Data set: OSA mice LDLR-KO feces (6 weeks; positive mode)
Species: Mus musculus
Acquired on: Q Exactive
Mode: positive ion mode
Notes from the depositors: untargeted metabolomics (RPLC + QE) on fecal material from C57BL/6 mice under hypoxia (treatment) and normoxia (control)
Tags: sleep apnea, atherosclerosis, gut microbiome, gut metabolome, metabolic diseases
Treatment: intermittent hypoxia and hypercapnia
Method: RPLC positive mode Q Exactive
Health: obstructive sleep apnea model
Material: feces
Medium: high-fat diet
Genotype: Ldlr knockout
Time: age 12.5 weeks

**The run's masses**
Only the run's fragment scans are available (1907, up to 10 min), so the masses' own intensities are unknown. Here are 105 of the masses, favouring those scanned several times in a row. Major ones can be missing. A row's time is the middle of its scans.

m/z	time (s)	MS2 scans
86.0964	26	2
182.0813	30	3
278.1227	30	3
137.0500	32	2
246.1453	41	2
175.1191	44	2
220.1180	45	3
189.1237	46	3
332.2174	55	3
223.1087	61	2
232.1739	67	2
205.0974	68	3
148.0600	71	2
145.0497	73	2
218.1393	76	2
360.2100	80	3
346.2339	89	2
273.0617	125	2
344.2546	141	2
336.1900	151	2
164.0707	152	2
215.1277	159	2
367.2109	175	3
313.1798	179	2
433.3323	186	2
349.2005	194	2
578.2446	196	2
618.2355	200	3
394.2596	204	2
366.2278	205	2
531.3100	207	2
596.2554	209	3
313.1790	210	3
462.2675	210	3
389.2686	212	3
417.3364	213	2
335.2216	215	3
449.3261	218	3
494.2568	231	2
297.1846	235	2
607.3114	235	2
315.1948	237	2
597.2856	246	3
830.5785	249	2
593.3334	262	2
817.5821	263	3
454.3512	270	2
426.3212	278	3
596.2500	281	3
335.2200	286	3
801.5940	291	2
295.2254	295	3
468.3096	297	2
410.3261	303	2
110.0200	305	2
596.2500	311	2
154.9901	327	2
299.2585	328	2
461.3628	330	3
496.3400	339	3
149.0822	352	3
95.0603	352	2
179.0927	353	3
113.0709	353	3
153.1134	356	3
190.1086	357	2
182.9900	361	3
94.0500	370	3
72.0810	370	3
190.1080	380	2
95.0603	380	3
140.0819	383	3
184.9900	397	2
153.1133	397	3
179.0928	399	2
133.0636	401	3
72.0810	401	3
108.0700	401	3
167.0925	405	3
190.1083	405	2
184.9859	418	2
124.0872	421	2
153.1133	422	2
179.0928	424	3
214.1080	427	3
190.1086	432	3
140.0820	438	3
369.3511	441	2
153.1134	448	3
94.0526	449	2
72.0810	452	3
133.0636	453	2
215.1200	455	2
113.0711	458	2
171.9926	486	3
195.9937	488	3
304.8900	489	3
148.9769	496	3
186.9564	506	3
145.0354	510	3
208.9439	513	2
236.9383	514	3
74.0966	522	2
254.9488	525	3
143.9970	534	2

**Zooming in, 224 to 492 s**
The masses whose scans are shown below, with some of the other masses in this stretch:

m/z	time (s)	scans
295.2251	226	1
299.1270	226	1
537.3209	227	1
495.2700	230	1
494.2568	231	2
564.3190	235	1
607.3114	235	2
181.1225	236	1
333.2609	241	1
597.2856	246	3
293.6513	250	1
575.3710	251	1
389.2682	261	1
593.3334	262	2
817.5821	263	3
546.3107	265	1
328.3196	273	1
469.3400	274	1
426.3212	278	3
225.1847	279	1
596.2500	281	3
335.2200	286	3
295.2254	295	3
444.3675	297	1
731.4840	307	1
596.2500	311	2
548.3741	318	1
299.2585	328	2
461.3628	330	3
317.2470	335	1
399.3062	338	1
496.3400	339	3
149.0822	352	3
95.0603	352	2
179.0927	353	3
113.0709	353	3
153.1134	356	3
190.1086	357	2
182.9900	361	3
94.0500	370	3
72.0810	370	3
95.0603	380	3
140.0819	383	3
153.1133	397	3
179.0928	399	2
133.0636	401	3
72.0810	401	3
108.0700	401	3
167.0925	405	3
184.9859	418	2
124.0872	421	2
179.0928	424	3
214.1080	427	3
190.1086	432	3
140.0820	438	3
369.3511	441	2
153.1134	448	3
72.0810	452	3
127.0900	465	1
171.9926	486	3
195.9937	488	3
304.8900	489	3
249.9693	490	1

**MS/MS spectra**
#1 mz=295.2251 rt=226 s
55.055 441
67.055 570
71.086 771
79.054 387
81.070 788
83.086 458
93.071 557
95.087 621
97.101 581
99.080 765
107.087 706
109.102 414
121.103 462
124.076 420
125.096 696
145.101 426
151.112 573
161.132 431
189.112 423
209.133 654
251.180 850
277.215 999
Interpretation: The ion is C18H31O3+.
Peak formulas, by exact mass: m/z 55.055 C4H7+ | m/z 67.055 C5H7+ | m/z 71.086 C5H11+ | m/z 79.054 C6H7+ | m/z 81.070 C6H9+ | m/z 83.086 C6H11+ | m/z 93.071 C7H9+ | m/z 95.087 C7H11+ | m/z 97.101 C7H13+ | m/z 99.080 C6H11O+ | m/z 107.087 C8H11+ | m/z 109.102 C8H13+ | m/z 125.096 C8H13O+ | m/z 145.101 C11H13+ | m/z 151.112 C10H15O+ | m/z 161.132 C12H17+ | m/z 277.215 C18H29O2+ (loss of H2O)

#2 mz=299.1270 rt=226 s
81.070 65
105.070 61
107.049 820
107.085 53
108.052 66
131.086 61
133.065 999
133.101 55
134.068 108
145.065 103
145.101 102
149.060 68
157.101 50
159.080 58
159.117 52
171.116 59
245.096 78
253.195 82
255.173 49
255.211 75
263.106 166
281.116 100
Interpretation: Formula C18H18O4, ion [M+H]+. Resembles Enterolactone (O=C1OCC(Cc2cccc(O)c2)C1Cc1cccc(O)c1) but not peak for peak; possibly an isomer.
Peak formulas, by exact mass: m/z 105.070 C8H9+ | m/z 107.049 C7H7O+ | m/z 133.065 C9H9O+ | m/z 145.065 C10H9O+ | m/z 149.060 C9H9O2+ | m/z 159.080 C11H11O+ | m/z 245.096 C18H13O+ (loss of 3 H2O) | m/z 263.106 C18H15O2+ (loss of 2 H2O) | m/z 281.116 C18H17O3+ (loss of H2O)

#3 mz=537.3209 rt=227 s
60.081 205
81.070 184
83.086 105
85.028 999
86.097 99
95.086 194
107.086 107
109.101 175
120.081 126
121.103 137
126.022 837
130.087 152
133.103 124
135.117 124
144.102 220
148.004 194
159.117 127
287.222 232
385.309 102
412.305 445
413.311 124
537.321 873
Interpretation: Ion C25H49N2O8S+, likely [M+H]+ of C25H48N2O8S; structure open.
Candidates for C25H48N2O8S [M+H]+, with the chance of each: C[N+](C)(C)CC(CC(=O)[O-])OC(=O)CCCCCCCCCCCCCCC(=O)NCCS(=O)(=O)O (in silico): 0.21 | other: 0.79
Peak formulas, by exact mass: m/z 60.081 C3H10N+ | m/z 81.070 C6H9+ | m/z 83.086 C6H11+ | m/z 85.028 C4H5O2+ | m/z 86.097 C5H12N+ | m/z 95.086 C7H11+ | m/z 107.086 C8H11+ | m/z 109.101 C8H13+ | m/z 120.081 C8H10N+ | m/z 126.022 C2H8NO3S+ | m/z 130.087 C6H12NO2+ | m/z 135.117 C10H15+ | m/z 144.102 C7H14NO2+ | m/z 159.117 C12H15+ | m/z 287.222 C16H31O4+ | m/z 385.309 C21H41N2O4+ | m/z 412.305 C23H42NO5+ | m/z 537.321 C25H49N2O8S+ precursor

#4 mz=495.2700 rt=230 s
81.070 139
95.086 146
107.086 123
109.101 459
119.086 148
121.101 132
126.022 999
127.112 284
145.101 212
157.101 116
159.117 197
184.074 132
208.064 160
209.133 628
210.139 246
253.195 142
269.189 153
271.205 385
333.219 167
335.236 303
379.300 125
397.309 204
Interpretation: Losses from the precursor: C6H10O5 to 333.219. Low-mass fragments fit 159.117 C12H15+, 157.101 C12H13+, 145.101 C11H13+, 121.101 C9H13+, 119.086 C9H11+, 109.101 C8H13+, 107.086 C8H11+, 95.086 C7H11+, 81.070 C6H9+. Tentative formulas, best first: C23H44O9P+, score 0.24; C25H39N2O8+, score 0.10. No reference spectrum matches.

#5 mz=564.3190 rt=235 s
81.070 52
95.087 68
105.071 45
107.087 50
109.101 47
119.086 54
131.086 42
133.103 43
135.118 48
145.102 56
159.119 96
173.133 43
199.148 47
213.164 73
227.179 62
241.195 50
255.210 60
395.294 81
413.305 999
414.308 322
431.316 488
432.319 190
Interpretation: Ion C27H50NO9S+, likely [M+NH4]+ of C27H46O9S; structure open.
Peak formulas, by exact mass: m/z 81.070 C6H9+ | m/z 95.087 C7H11+ | m/z 105.071 C8H9+ | m/z 107.087 C8H11+ | m/z 109.101 C8H13+ | m/z 119.086 C9H11+ | m/z 131.086 C10H11+ | m/z 135.118 C10H15+ | m/z 145.102 C11H13+ | m/z 159.119 C9H19S+ | m/z 173.133 C13H17+ | m/z 199.148 C15H19+ | m/z 213.164 C16H21+ | m/z 227.179 C17H23+ | m/z 241.195 C18H25+ | m/z 255.210 C19H27+ | m/z 413.305 C24H45O3S+ | m/z 431.316 C24H47O4S+

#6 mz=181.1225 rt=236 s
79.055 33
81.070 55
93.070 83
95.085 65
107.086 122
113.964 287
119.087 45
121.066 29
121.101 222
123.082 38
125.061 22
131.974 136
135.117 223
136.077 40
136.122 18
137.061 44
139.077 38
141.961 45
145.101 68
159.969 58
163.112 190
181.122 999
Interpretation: The ion is C11H17O2+.
Peak formulas, by exact mass: m/z 79.055 C6H7+ | m/z 81.070 C6H9+ | m/z 93.070 C7H9+ (loss of C4H8O2) | m/z 95.085 C7H11+ (loss of C4H6O2) | m/z 107.086 C8H11+ (loss of C3H6O2) | m/z 119.087 C9H11+ (loss of C2H6O2) | m/z 121.066 C8H9O+ (loss of C3H8O) | m/z 121.101 C9H13+ (loss of C2H4O2) | m/z 123.082 C8H11O+ (loss of C3H6O) | m/z 125.061 C7H9O2+ (loss of C4H8) | m/z 135.117 C10H15+ (loss of CH2O2) | m/z 145.101 C11H13+ (loss of 2 H2O) | m/z 163.112 C11H15O+ (loss of H2O) | m/z 181.122 C11H17O2+ precursor

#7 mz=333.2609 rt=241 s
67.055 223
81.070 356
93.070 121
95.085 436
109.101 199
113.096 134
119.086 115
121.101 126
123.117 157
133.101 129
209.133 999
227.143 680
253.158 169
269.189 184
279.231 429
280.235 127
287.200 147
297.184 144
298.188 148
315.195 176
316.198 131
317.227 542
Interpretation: Ion formula probably C18H37O5+. Much of the strong signal is not assigned to this ion.

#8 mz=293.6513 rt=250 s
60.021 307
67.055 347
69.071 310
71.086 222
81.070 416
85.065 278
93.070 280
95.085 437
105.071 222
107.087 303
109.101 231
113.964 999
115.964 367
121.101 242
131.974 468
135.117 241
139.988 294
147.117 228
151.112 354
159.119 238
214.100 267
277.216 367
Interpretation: Low-mass fragments fit 93.070 C7H9+, 81.070 C6H9+, 71.086 C5H11+, 69.071 C5H9+, 67.055 C5H7+. No formula scored well. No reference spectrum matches.

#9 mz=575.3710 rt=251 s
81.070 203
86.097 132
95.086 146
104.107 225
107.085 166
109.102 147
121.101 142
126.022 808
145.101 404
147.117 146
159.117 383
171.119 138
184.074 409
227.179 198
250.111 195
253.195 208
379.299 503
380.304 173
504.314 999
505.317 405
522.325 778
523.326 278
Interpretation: C29H55N2O7S+ fits the precursor's mass; [M+NH4]+ of C29H51NO7S. Structure not assigned.
Peak formulas, by exact mass: m/z 81.070 C6H9+ | m/z 86.097 C5H12N+ | m/z 95.086 C7H11+ | m/z 104.107 C5H14NO+ | m/z 107.085 C8H11+ | m/z 109.102 C8H13+ | m/z 121.101 C9H13+ | m/z 126.022 C2H8NO3S+ | m/z 145.101 C11H13+ | m/z 147.117 C11H15+ | m/z 159.117 C12H15+ | m/z 171.119 C10H19S+ | m/z 227.179 C17H23+ | m/z 250.111 C10H20NO4S+ | m/z 253.195 C19H25+ | m/z 504.314 C29H46NO4S+ | m/z 522.325 C29H48NO5S+ (loss of 2 H2O + NH3)

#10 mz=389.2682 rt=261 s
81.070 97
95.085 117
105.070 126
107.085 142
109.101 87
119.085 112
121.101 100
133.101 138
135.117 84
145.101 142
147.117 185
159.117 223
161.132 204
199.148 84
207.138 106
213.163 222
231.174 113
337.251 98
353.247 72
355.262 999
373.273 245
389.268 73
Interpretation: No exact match. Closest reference: Muricholic acid, CC(CCC(=O)O)C1CCC2C3C(O)C(O)C4CC(O)CCC4(C)C3CCC12C ([M+H-2H2O]+ 373.2737), shifted by +15.9949 (+O). (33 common, 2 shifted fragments) That gives C24H37O4+. Most simply an extra oxygen (hydroxylated or oxidized form), position undetermined. Treat the relationship as a lead only.
Peak formulas, by exact mass: m/z 81.070 C6H9+ | m/z 95.085 C7H11+ | m/z 105.070 C8H9+ | m/z 107.085 C8H11+ | m/z 109.101 C8H13+ | m/z 119.085 C9H11+ | m/z 121.101 C9H13+ | m/z 133.101 C10H13+ | m/z 135.117 C10H15+ | m/z 145.101 C11H13+ | m/z 147.117 C11H15+ | m/z 159.117 C12H15+ | m/z 161.132 C12H17+ | m/z 199.148 C15H19+ | m/z 207.138 C13H19O2+ | m/z 213.163 C16H21+ | m/z 231.174 C16H23O+ | m/z 353.247 C24H33O2+ (loss of 2 H2O) | m/z 389.268 C24H37O4+ precursor

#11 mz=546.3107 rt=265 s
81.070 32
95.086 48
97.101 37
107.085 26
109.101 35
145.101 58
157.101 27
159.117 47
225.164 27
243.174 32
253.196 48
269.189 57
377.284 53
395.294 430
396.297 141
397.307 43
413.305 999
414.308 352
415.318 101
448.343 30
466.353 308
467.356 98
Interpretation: The ion is C27H48NO8S+.
Peak formulas, by exact mass: m/z 95.086 C7H11+ | m/z 145.101 C11H13+ | m/z 159.117 C12H15+ | m/z 253.196 C19H25+ | m/z 269.189 C19H25O+ | m/z 395.294 C24H43O2S+ | m/z 413.305 C24H45O3S+ | m/z 466.353 C27H48NO5+ (loss of SO3)

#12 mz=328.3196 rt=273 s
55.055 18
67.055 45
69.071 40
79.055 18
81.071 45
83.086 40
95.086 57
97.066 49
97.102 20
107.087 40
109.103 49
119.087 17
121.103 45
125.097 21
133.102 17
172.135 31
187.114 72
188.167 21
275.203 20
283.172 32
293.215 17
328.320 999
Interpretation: Low-mass fragments fit 172.135 C9H18NO2+, 125.097 C8H13O+, 121.103 C9H13+, 119.087 C9H11+, 109.103 C8H13+, 107.087 C8H11+, 97.102 C7H13+, 97.066 C6H9O+, 95.086 C7H11+, 83.086 C6H11+, 81.071 C6H9+, 79.055 C6H7+, 69.071 C5H9+, 67.055 C5H7+, 55.055 C4H7+. No formula scored well. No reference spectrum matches.

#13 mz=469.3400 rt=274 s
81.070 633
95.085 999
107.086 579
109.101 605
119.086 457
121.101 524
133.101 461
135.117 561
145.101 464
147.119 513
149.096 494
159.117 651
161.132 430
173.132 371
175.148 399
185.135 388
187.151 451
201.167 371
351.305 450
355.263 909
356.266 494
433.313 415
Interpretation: Formula C29H44N2O3 ([M+H]+), rings plus double bonds: 9. No structure assigned.
Peak formulas, by exact mass: m/z 81.070 C6H9+ | m/z 95.085 C7H11+ | m/z 107.086 C8H11+ | m/z 109.101 C8H13+ | m/z 119.086 C9H11+ | m/z 121.101 C9H13+ | m/z 133.101 C10H13+ | m/z 135.117 C10H15+ | m/z 145.101 C11H13+ | m/z 149.096 C10H13O+ | m/z 159.117 C12H15+ | m/z 161.132 C12H17+ | m/z 173.132 C13H17+ | m/z 175.148 C13H19+ | m/z 351.305 C26H39+ | m/z 355.263 C24H35O2+

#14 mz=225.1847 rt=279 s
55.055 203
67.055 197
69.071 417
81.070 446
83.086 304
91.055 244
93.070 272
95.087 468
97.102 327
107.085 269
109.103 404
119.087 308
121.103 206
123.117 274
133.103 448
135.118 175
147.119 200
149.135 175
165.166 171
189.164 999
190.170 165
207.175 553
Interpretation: The ion is C14H25O2+.
Peak formulas, by exact mass: m/z 55.055 C4H7+ | m/z 67.055 C5H7+ | m/z 69.071 C5H9+ | m/z 81.070 C6H9+ | m/z 83.086 C6H11+ | m/z 91.055 C7H7+ | m/z 93.070 C7H9+ | m/z 95.087 C7H11+ | m/z 97.102 C7H13+ | m/z 107.085 C8H11+ | m/z 109.103 C8H13+ | m/z 121.103 C9H13+ | m/z 123.117 C9H15+ | m/z 189.164 C14H21+ (loss of 2 H2O) | m/z 207.175 C14H23O+ (loss of H2O)

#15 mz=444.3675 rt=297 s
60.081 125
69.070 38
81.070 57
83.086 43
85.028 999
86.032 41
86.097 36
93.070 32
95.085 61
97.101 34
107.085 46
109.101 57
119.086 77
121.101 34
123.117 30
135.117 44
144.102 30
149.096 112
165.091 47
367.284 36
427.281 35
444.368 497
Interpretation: Fragments are those of a acylcarnitine. Mass fits CAR 18:0;O, C25H49NO5, as [M+H]+.
Peak formulas, by exact mass: m/z 60.081 C3H10N+ | m/z 81.070 C6H9+ | m/z 83.086 C6H11+ | m/z 85.028 C4H5O2+ | m/z 95.085 C7H11+ | m/z 107.085 C8H11+ | m/z 109.101 C8H13+ | m/z 119.086 C9H11+ | m/z 135.117 C10H15+ | m/z 149.096 C10H13O+ | m/z 165.091 C10H13O2+ | m/z 444.368 C25H50NO5+ precursor

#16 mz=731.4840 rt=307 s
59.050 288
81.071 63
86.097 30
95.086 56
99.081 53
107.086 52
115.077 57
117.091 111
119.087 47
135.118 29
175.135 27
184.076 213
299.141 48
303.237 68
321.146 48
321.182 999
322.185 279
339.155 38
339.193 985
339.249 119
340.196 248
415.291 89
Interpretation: Low-mass fragments fit 115.077 C6H11O2+, 107.086 C8H11+, 95.086 C7H11+, 81.071 C6H9+, 59.050 C3H7O+. No formula scored well. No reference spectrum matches.

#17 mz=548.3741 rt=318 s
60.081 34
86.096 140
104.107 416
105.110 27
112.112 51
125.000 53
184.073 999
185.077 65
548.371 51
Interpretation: Ion formula probably C28H55NO7P+. This scan alone may not settle the call.
Peak formulas, by exact mass: m/z 86.096 C5H12N+ | m/z 104.107 C5H14NO+ | m/z 112.112 C7H14N+ | m/z 125.000 C2H6O4P+ | m/z 184.073 C5H15NO4P+ | m/z 548.371 C28H55NO7P+ precursor

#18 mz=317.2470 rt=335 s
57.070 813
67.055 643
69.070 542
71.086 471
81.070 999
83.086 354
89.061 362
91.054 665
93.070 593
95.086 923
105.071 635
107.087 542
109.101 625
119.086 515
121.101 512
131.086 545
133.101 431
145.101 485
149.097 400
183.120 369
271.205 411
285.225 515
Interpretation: Losses from the precursor: C2H6O to 271.205. Tentative formulas, best first: C21H33O2+, score 0.61. Under C21H33O2+: fragment formulas: 271.205 C19H27O+, 149.097 C10H13O+, 145.101 C11H13+, 133.101 C10H13+, 131.086 C10H11+, 121.101 C9H13+, 119.086 C9H11+, 109.101 C8H13+, 107.087 C8H11+, 105.071 C8H9+, 95.086 C7H11+, 93.070 C7H9+, 91.054 C7H7+, 83.086 C6H11+, 81.070 C6H9+, 71.086 C5H11+, 69.070 C5H9+, 67.055 C5H7+, 57.070 C4H9+. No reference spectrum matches.

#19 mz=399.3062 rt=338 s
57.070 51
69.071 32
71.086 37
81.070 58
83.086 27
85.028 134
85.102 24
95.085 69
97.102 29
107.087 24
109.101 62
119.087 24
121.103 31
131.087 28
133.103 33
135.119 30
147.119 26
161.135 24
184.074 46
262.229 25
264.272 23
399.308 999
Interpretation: Low-mass fragments fit 109.101 C8H13+, 107.087 C8H11+, 97.102 C7H13+, 95.085 C7H11+, 85.102 C6H13+, 85.028 C4H5O2+, 83.086 C6H11+, 81.070 C6H9+, 71.086 C5H11+, 69.071 C5H9+, 57.070 C4H9+. No formula scored well. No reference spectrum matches.

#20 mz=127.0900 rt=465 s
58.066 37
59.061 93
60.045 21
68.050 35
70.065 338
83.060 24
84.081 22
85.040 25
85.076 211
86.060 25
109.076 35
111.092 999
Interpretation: No formula scored well. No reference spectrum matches.

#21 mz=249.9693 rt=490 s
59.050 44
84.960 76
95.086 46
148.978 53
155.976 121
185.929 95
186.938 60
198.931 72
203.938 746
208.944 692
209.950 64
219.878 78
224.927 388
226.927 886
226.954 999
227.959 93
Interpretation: Reads as inorganic or metal-containing ion.

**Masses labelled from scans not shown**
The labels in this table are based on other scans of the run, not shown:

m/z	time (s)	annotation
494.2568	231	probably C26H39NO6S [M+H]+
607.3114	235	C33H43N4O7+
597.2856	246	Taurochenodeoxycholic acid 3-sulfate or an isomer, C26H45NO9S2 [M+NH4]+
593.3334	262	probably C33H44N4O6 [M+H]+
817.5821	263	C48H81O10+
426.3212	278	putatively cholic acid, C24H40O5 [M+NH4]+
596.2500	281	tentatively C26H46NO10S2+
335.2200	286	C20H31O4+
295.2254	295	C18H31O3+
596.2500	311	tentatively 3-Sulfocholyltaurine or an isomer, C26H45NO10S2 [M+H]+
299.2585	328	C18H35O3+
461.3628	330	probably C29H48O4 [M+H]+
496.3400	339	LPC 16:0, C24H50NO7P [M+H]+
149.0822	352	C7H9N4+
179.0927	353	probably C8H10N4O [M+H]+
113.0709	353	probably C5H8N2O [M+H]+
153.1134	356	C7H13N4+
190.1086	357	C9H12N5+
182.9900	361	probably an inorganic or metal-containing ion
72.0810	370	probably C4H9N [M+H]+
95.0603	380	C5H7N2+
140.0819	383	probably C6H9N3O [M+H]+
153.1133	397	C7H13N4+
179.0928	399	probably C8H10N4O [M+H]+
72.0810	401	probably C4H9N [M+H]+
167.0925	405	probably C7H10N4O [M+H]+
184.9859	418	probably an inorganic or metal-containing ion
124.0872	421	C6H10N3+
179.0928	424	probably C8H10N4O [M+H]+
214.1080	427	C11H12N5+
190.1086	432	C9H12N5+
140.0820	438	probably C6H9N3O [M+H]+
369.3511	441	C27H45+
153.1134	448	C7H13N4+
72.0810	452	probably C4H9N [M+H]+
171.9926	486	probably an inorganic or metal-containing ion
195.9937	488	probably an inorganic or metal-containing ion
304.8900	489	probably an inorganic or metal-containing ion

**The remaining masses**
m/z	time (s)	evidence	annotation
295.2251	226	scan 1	C18H31O3+
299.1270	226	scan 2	tentatively Enterolactone or an isomer, C18H18O4 [M+H]+
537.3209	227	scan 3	probably C25H48N2O8S [M+H]+
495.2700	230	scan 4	no label
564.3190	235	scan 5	probably C27H46O9S [M+NH4]+
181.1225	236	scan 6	C11H17O2+
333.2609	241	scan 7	tentatively C18H37O5+ (the spectrum may be mixed)
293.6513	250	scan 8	no label
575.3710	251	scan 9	probably C29H51NO7S [M+NH4]+
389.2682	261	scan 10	C24H37O4+
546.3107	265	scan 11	C27H48NO8S+
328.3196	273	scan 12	no label
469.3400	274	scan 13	probably C29H44N2O3 [M+H]+
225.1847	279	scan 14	C14H25O2+
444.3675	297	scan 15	CAR 18:0;O, C25H49NO5 [M+H]+
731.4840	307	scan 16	no label
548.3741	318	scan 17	tentatively C28H55NO7P+
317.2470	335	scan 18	no label
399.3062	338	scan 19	no label
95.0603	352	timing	probably [M+H-H2O]+ of the molecule that gives 113.0709 (C5H8N2O)
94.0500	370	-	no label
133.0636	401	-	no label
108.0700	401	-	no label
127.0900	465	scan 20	no label
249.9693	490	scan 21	probably an inorganic or metal-containing ion

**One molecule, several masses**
- At 353 s, 2 masses probably come from one molecule, C5H8N2O: 113.0709 [M+H]+ and 95.0603 [M+H-H2O]+.